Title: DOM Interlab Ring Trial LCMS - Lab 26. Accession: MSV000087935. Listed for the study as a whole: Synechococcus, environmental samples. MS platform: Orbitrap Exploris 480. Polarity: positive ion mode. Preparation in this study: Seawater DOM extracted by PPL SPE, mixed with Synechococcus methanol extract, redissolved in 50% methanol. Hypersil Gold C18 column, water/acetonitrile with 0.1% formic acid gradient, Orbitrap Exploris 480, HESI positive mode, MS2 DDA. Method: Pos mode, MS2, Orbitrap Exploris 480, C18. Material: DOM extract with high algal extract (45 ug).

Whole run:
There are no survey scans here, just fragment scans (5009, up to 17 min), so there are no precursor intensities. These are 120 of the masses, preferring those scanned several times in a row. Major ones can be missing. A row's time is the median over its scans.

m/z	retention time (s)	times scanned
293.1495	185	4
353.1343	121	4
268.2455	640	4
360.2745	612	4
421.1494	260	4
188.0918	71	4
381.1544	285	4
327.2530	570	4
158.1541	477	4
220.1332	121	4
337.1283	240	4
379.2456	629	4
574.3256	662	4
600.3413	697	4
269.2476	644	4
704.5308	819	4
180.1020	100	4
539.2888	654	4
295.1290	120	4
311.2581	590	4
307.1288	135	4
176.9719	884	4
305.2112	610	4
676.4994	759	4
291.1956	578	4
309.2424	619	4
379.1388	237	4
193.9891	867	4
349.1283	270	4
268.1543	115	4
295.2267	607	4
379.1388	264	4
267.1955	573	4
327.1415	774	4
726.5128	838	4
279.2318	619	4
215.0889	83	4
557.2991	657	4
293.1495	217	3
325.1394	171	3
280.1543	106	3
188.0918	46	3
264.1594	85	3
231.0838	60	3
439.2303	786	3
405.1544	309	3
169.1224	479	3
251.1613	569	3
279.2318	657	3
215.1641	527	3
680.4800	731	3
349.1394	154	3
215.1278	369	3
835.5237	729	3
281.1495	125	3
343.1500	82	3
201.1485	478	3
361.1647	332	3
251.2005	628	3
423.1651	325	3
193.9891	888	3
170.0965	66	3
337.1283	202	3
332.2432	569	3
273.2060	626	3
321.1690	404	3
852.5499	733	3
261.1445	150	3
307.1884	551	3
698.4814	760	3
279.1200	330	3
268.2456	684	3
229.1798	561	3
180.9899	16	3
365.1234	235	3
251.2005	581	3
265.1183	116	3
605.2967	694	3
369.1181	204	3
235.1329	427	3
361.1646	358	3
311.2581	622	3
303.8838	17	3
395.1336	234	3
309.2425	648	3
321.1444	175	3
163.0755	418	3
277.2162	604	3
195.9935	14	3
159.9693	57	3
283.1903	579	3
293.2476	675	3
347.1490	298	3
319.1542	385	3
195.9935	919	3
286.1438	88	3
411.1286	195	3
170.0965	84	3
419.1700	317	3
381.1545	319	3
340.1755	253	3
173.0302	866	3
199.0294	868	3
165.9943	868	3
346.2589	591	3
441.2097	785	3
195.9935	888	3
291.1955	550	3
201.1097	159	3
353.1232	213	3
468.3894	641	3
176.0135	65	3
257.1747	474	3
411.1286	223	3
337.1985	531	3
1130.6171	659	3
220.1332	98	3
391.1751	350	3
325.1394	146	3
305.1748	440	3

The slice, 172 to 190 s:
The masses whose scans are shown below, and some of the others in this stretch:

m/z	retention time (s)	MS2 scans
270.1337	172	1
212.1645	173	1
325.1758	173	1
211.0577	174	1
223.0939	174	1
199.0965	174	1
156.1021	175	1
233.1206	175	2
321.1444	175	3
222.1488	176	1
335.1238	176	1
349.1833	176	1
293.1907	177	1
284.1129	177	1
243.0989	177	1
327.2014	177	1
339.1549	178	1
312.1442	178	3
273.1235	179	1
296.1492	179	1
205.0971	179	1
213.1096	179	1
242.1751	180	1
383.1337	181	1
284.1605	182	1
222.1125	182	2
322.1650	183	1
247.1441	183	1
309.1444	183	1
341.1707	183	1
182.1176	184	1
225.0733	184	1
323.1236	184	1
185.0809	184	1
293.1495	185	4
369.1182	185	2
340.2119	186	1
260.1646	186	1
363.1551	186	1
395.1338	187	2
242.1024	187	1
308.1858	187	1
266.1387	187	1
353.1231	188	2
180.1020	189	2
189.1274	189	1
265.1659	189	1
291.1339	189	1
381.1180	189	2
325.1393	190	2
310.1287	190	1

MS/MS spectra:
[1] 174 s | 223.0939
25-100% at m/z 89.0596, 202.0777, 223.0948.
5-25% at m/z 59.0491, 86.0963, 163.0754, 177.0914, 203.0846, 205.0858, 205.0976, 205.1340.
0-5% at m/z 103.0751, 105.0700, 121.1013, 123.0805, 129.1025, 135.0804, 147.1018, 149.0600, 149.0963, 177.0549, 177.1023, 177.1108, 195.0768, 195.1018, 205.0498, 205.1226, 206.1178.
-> Small ions: 147.1018 C7H15O3+, 129.1025 C6H13N2O+, 103.0751 C5H11O2+, 89.0596 C4H9O2+, 86.0963 C5H12N+, 59.0491 C3H7O+.

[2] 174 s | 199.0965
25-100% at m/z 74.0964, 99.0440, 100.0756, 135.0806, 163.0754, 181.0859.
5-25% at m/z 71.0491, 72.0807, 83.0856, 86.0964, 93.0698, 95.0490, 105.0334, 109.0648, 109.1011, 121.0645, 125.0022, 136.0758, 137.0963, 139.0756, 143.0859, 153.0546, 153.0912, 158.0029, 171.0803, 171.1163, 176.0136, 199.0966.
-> Precursor loses H2O to 181.0859, 2 H2O to 163.0754, C2H4O2 to 139.0756, CH2O2 + H2O to 135.0806. Small ions: 153.0912 C9H13O2+, 153.0546 C8H9O3+, 139.0756 C8H11O2+, 137.0963 C9H13O+, 136.0758 C8H10NO+, 135.0806 C9H11O+, 121.0645 C8H9O+, 109.1011 C8H13+, 109.0648 C7H9O+, 99.0440 C5H7O2+, 95.0490 C6H7O+, 93.0698 C7H9+, 83.0856 C6H11+, 71.0491 C4H7O+.

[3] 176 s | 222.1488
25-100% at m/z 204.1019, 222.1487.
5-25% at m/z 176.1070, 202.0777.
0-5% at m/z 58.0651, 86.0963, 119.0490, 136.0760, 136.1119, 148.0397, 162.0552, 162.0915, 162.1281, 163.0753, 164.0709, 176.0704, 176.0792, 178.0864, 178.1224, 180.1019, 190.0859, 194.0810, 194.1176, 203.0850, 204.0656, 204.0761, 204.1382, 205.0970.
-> The ion is C13H20NO2+. This ion alone may not settle the call.

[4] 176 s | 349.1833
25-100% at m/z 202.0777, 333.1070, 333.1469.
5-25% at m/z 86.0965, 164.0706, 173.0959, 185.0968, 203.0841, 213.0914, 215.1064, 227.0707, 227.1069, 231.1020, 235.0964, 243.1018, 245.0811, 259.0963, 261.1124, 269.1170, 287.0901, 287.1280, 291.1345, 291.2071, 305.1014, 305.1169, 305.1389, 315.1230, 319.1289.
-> Small ions: 86.0965 C5H12N+.

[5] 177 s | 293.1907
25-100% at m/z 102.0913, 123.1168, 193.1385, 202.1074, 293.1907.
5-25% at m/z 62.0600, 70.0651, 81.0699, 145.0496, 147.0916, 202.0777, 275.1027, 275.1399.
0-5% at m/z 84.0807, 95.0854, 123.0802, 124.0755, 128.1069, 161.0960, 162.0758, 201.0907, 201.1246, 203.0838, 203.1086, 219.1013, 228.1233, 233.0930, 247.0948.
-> Small ions: 123.1168 C9H15+, 102.0913 C5H12NO+, 84.0807 C5H10N+, 81.0699 C6H9+, 70.0651 C4H8N+, 62.0600 C2H8NO+.

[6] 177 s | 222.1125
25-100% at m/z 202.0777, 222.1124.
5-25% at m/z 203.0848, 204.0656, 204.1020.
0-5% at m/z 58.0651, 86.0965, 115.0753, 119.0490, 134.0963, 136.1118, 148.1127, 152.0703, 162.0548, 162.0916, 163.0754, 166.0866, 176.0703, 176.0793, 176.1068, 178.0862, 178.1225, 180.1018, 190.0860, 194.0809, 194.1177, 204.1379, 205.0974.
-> The ion is C12H16NO3+. Confidence 0.99.
Assigned peaks:
- 222.1124 C12H16NO3+ (precursor)
- 204.1020 C12H14NO2+ loss of H2O
- 194.1177 C11H16NO2+ loss of CO
- 194.0809 C10H12NO3+ loss of C2H4
- 190.0860 C11H12NO2+ loss of CH4O
- 178.1225 C11H16NO+ loss of CO2
- 178.0862 C10H12NO2+ loss of C2H4O
- 176.1068 C11H14NO+ loss of CH2O2
- 176.0703 C10H10NO2+ loss of C2H6O
- 163.0754 C10H11O2+ loss of C2H5NO
- 162.0916 C10H12NO+ loss of C2H4O2
- 162.0548 C9H8NO2+ loss of C3H8O
- 152.0703 C8H10NO2+ loss of C4H6O
- 148.1127 C10H14N+ loss of C2H2O3
- 119.0490 C8H7O+
- 86.0965 C5H12N+
- 58.0651 C3H8N+

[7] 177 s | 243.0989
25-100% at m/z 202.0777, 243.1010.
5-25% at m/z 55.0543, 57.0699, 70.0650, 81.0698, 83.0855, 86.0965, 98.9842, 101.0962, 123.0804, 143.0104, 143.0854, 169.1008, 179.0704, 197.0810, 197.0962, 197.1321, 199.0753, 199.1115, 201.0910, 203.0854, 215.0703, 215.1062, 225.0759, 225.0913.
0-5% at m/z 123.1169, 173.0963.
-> Small ions: 143.0854 C11H11+, 101.0962 C6H13O+, 86.0965 C5H12N+, 83.0855 C6H11+, 81.0698 C6H9+, 70.0650 C4H8N+, 57.0699 C4H9+, 55.0543 C4H7+.

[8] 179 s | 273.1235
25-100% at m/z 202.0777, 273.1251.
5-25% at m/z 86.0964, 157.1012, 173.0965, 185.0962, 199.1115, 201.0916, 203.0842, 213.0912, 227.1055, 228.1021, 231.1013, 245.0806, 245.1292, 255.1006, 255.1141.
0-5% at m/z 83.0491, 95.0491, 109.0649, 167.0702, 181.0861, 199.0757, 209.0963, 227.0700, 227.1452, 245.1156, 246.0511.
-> Precursor loses CO to 245.1292. Small ions: 157.1012 C12H13+, 109.0649 C7H9O+, 86.0964 C5H12N+.

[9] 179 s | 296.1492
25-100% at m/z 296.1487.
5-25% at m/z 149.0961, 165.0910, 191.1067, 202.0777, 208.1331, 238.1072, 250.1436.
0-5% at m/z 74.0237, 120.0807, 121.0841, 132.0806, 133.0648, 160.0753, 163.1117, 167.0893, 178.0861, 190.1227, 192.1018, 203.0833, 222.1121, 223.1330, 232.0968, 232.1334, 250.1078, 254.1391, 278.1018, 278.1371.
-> Likely formula C15H21NO5 ([M+H]+, ion C15H22NO5+). Confidence 0.86.
Assigned peaks:
- 296.1487 C15H22NO5+ (precursor)
- 254.1391 C13H20NO4+ loss of C2H2O
- 250.1436 C14H20NO3+ loss of CH2O2
- 250.1078 C13H16NO4+ loss of C2H6O
- 238.1072 C12H16NO4+ loss of C3H6O
- 232.1334 C14H18NO2+ loss of CH2O2 + H2O
- 232.0968 C13H14NO3+
- 223.1330 C13H19O3+ loss of C2H3NO2
- 222.1121 C12H16NO3+ loss of C3H6O2
- 208.1331 C12H18NO2+ loss of C3H4O3
- 192.1018 C11H14NO2+
- 191.1067 C12H15O2+
- 190.1227 C12H16NO+
- 178.0861 C10H12NO2+
- 165.0910 C10H13O2+
- 163.1117 C11H15O+
- 160.0753 C10H10NO+
- 149.0961 C10H13O+
- 133.0648 C9H9O+
- 132.0806 C9H10N+
- 120.0807 C8H10N+
- 74.0237 C2H4NO2+

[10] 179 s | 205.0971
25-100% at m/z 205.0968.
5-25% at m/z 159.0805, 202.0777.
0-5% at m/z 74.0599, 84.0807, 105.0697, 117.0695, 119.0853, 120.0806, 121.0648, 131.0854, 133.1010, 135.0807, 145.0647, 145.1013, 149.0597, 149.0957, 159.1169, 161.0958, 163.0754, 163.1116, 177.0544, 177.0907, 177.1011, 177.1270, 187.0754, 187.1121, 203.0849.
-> Ion formula probably C11H13N2O2+.

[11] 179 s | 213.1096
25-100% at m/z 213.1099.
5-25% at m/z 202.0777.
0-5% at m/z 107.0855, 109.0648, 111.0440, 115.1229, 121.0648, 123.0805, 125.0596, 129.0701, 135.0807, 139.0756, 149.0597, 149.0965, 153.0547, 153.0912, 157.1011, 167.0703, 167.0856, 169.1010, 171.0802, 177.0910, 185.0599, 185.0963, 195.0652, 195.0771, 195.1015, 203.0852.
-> Small ions: 167.0703 C9H11O3+, 153.0547 C8H9O3+, 139.0756 C8H11O2+.

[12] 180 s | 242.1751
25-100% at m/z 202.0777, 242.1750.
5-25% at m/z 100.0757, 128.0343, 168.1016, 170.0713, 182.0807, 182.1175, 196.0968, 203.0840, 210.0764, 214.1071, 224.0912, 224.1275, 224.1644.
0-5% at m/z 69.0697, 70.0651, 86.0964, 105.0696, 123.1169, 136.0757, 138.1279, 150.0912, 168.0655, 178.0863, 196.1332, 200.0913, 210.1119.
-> Precursor loses H2O to 224.1644. Small ions: 138.1279 C9H16N+, 128.0343 C5H6NO3+, 123.1169 C9H15+, 100.0757 C5H10NO+, 86.0964 C5H12N+, 70.0651 C4H8N+, 69.0697 C5H9+.

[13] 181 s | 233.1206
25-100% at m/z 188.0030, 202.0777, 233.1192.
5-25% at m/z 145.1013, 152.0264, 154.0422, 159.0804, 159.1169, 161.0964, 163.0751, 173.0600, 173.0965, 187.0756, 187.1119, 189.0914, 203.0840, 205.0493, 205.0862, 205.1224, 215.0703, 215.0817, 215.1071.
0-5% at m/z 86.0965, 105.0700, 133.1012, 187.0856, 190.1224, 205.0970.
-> No confident match or formula.

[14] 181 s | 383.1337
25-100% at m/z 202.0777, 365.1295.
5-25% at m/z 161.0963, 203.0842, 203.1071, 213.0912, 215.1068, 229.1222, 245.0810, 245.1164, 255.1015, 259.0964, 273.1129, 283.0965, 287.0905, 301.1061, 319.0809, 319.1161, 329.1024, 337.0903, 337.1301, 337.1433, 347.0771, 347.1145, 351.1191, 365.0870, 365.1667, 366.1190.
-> Ion formula probably C18H23O9+. This ion alone may not settle the call. Confidence 0.80.
Assigned peaks:
- 329.1024 C18H17O6+ loss of 3 H2O
- 319.0809 C16H15O7+
- 301.1061 C17H17O5+
- 287.0905 C16H15O5+
- 283.0965 C17H15O4+
- 273.1129 C16H17O4+
- 259.0964 C15H15O4+
- 255.1015 C16H15O3+
- 245.1164 C15H17O3+
- 245.0810 C14H13O4+
- 229.1222 C15H17O2+
- 215.1068 C14H15O2+
- 213.0912 C14H13O2+
- 203.1071 C13H15O2+
- 161.0963 C11H13O+

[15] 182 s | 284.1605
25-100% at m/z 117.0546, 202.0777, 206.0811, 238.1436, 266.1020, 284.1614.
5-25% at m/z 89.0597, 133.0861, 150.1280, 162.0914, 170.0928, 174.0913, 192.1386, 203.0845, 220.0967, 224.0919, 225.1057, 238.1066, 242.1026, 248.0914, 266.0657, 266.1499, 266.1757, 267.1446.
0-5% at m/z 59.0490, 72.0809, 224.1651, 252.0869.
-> Ion formula probably C13H22N3O4+. This spectrum alone may not be enough to confirm it.

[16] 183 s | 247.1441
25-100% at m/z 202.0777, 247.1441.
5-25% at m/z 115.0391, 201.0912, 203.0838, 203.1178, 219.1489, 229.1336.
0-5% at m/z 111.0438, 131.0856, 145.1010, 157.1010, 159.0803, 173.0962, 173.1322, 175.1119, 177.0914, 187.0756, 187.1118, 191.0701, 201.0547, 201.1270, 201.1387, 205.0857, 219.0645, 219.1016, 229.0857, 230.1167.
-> Ion formula probably C14H19N2O2+. This ion alone may not settle the call.

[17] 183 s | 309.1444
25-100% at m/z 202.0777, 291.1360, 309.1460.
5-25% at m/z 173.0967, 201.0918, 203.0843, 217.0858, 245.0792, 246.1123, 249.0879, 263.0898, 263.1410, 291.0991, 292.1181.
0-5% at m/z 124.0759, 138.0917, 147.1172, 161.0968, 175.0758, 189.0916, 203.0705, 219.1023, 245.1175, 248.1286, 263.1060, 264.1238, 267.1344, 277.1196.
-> The ion is C15H21N2O5+. This scan alone may not settle the call.

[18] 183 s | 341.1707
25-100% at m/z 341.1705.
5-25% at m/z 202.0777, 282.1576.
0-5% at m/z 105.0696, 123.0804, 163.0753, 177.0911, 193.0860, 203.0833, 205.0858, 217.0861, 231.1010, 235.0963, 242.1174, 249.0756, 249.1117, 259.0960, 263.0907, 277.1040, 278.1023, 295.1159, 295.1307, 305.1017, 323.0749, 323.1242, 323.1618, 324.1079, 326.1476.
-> Reads as calcium adduct ion (CaC10H29N4O6+). Confidence 0.50.

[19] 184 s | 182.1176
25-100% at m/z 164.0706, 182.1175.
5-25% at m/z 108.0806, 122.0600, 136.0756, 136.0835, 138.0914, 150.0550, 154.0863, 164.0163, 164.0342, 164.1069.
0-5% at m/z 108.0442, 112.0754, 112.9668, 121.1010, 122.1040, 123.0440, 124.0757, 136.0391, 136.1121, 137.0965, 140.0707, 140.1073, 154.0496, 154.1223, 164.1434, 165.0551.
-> Likely formula C10H15NO2 ([M+H]+, ion C10H16NO2+). Confidence 0.72.
Assigned peaks:
- 182.1175 C10H16NO2+ (precursor)
- 164.1069 C10H14NO+ loss of H2O
- 154.1223 C9H16NO+ loss of CO
- 154.0863 C8H12NO2+ loss of C2H4
- 140.1073 C8H14NO+ loss of C2H2O
- 140.0707 C7H10NO2+ loss of C3H6
- 138.0914 C8H12NO+ loss of C2H4O
- 137.0965 C9H13O+ loss of CH3NO
- 136.1121 C9H14N+ loss of CH2O2
- 136.0756 C8H10NO+ loss of C2H6O
- 124.0757 C7H10NO+ loss of C3H6O
- 123.0440 C7H7O2+ loss of C3H9N
- 122.0600 C7H8NO+ loss of C3H8O
- 112.0754 C6H10NO+ loss of C4H6O
- 108.0806 C7H10N+ loss of C3H6O2
- 108.0442 C6H6NO+ loss of C4H10O

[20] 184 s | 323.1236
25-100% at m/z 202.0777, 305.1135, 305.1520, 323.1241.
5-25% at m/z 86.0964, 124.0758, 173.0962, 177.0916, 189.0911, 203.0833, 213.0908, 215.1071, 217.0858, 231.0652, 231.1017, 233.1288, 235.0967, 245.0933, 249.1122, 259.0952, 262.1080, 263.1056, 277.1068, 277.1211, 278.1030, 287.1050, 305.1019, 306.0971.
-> Ion formula probably C15H19N2O6+.

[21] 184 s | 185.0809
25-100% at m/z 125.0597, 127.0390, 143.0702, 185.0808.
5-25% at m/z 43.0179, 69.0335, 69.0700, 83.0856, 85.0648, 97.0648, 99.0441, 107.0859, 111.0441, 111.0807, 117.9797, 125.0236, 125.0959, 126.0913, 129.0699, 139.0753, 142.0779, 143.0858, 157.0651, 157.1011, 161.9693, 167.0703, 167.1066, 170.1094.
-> Likely formula C9H12O4 ([M+H]+, ion C9H13O4+). Confidence 0.76.
Assigned peaks:
- 185.0808 C9H13O4+ (precursor)
- 167.0703 C9H11O3+ loss of H2O
- 143.0702 C7H11O3+ loss of C2H2O
- 139.0753 C8H11O2+ loss of CH2O2
- 127.0390 C6H7O3+ loss of C3H6O
- 125.0597 C7H9O2+ loss of C2H4O2
- 125.0236 C6H5O3+ loss of C3H8O
- 111.0807 C7H11O+ loss of C2H2O3
- 111.0441 C6H7O2+ loss of C3H6O2
- 107.0859 C8H11+ loss of CH2O4
- 99.0441 C5H7O2+ loss of C4H6O2
- 97.0648 C6H9O+ loss of C3H4O3
- 85.0648 C5H9O+
- 83.0856 C6H11+
- 69.0700 C5H9+
- 69.0335 C4H5O+
- 43.0179 C2H3O+

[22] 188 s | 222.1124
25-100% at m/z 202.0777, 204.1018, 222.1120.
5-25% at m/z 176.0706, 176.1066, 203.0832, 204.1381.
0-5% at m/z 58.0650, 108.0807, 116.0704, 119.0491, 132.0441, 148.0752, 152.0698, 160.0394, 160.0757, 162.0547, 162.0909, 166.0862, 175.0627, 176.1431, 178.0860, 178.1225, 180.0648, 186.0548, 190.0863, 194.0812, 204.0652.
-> The ion is C12H16NO3+.

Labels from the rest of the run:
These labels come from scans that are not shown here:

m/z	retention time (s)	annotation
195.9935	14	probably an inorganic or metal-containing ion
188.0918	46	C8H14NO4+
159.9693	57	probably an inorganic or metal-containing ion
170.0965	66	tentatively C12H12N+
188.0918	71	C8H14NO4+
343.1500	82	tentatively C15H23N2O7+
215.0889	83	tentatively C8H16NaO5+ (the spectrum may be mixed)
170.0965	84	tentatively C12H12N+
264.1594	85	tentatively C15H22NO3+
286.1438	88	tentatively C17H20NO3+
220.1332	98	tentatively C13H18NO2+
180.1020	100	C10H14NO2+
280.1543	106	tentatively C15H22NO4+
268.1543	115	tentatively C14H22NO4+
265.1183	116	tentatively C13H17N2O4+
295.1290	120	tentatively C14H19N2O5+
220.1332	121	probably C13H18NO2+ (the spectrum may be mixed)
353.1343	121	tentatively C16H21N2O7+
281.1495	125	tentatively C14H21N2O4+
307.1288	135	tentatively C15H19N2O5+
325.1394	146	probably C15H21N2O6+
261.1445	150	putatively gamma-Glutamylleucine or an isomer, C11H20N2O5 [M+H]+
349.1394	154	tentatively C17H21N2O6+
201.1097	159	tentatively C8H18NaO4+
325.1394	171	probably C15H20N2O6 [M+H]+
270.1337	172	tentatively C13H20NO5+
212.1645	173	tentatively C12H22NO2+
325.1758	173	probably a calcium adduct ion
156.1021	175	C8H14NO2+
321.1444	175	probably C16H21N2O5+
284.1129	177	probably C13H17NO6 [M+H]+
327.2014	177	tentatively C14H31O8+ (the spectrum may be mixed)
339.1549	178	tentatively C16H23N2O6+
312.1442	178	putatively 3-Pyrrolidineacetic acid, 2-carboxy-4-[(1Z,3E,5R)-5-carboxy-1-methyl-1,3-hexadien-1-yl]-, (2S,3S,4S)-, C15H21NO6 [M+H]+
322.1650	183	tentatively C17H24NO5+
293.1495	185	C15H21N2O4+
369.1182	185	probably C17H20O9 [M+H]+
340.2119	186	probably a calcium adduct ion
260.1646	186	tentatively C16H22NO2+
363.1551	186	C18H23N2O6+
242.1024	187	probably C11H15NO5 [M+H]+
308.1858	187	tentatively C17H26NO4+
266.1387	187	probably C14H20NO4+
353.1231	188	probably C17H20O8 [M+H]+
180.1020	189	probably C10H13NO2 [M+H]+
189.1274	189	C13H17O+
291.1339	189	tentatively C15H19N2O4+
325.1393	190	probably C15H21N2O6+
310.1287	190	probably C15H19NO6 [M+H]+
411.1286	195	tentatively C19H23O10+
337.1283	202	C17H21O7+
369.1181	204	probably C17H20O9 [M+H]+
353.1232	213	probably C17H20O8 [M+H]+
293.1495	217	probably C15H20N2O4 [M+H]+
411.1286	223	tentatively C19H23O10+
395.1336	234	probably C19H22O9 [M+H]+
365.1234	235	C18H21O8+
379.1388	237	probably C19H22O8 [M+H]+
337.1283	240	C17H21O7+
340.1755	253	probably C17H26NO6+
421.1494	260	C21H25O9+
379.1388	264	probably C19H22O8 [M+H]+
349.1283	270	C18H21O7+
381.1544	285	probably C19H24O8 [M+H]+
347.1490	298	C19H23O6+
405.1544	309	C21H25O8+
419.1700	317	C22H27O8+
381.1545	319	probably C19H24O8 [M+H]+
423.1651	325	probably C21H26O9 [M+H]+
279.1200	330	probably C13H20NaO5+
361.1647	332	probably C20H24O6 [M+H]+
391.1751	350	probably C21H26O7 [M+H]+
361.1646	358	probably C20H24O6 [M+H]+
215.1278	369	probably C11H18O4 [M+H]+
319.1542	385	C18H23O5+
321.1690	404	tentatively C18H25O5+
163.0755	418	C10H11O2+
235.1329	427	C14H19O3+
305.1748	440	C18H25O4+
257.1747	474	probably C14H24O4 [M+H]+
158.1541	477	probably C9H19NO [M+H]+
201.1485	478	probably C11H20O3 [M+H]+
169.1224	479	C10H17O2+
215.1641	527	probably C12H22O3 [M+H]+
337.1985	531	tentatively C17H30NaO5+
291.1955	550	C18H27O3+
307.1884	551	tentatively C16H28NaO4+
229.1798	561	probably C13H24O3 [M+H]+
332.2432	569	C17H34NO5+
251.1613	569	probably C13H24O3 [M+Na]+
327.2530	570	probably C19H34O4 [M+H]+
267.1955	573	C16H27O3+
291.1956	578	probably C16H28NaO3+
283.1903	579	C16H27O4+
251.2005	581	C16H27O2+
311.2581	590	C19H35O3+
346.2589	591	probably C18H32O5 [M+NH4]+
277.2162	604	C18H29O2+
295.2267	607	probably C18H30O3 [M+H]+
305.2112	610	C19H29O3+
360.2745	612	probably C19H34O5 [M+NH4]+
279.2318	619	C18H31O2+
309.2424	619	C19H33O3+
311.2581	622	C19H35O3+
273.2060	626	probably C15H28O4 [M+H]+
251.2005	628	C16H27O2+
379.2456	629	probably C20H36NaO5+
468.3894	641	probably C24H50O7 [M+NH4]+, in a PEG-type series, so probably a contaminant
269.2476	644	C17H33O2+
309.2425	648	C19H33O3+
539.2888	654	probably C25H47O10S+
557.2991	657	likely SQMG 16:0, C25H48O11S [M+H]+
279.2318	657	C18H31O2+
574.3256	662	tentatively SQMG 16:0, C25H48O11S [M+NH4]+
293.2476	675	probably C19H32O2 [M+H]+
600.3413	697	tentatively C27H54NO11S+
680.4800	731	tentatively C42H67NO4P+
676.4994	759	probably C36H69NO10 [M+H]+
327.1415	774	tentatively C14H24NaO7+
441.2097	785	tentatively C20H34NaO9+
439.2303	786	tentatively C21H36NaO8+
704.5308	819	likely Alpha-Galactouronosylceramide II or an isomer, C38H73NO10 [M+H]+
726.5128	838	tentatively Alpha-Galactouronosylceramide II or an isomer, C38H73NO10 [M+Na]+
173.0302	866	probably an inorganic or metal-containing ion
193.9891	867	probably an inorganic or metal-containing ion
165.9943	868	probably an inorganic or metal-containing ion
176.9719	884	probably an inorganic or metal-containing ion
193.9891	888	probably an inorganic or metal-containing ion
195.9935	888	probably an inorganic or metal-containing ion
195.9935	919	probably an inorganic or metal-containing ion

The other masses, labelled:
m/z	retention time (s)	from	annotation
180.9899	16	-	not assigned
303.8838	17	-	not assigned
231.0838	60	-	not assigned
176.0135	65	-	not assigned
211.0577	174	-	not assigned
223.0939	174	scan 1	not assigned
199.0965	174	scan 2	not assigned
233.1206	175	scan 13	not assigned
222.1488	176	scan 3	probably C13H20NO2+
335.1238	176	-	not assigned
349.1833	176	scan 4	not assigned
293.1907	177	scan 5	not assigned
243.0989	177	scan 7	not assigned
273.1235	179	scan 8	not assigned
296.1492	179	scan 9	probably C15H21NO5 [M+H]+
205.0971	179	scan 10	tentatively C11H13N2O2+
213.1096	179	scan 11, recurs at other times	not assigned (perhaps background, or a peak's tail)
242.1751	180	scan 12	not assigned
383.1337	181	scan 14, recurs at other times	tentatively C18H23O9+ (perhaps background, or a peak's tail)
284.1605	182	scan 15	tentatively C13H22N3O4+
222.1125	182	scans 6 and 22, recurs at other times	C12H16NO3+ (perhaps background, or a peak's tail)
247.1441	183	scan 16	tentatively C14H19N2O2+
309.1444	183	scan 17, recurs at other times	probably C15H21N2O5+ (perhaps background, or a peak's tail)
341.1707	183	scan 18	probably a calcium adduct ion
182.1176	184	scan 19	probably C10H15NO2 [M+H]+
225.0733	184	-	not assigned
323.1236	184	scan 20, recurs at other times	tentatively C15H19N2O6+ (perhaps background, or a peak's tail)
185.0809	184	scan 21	probably C9H12O4 [M+H]+
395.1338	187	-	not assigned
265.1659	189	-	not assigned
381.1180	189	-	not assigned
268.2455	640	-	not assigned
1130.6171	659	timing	probably [2M+NH4]+ of the molecule that gives 557.2991 (likely SQMG 16:0)
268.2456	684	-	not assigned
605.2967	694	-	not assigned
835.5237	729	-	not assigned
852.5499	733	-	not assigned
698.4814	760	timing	probably [M+Na]+ of the molecule that gives 676.4994 (C36H69NO10)
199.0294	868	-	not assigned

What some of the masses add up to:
- At 657 s, 2 masses probably come from one molecule, likely SQMG 16:0 (C25H48O11S): 557.2991 [M+H]+ and 1130.6171 [2M+NH4]+.
- At 759 s, 2 masses probably come from one molecule, C36H69NO10: 676.4994 [M+H]+ and 698.4814 [M+Na]+.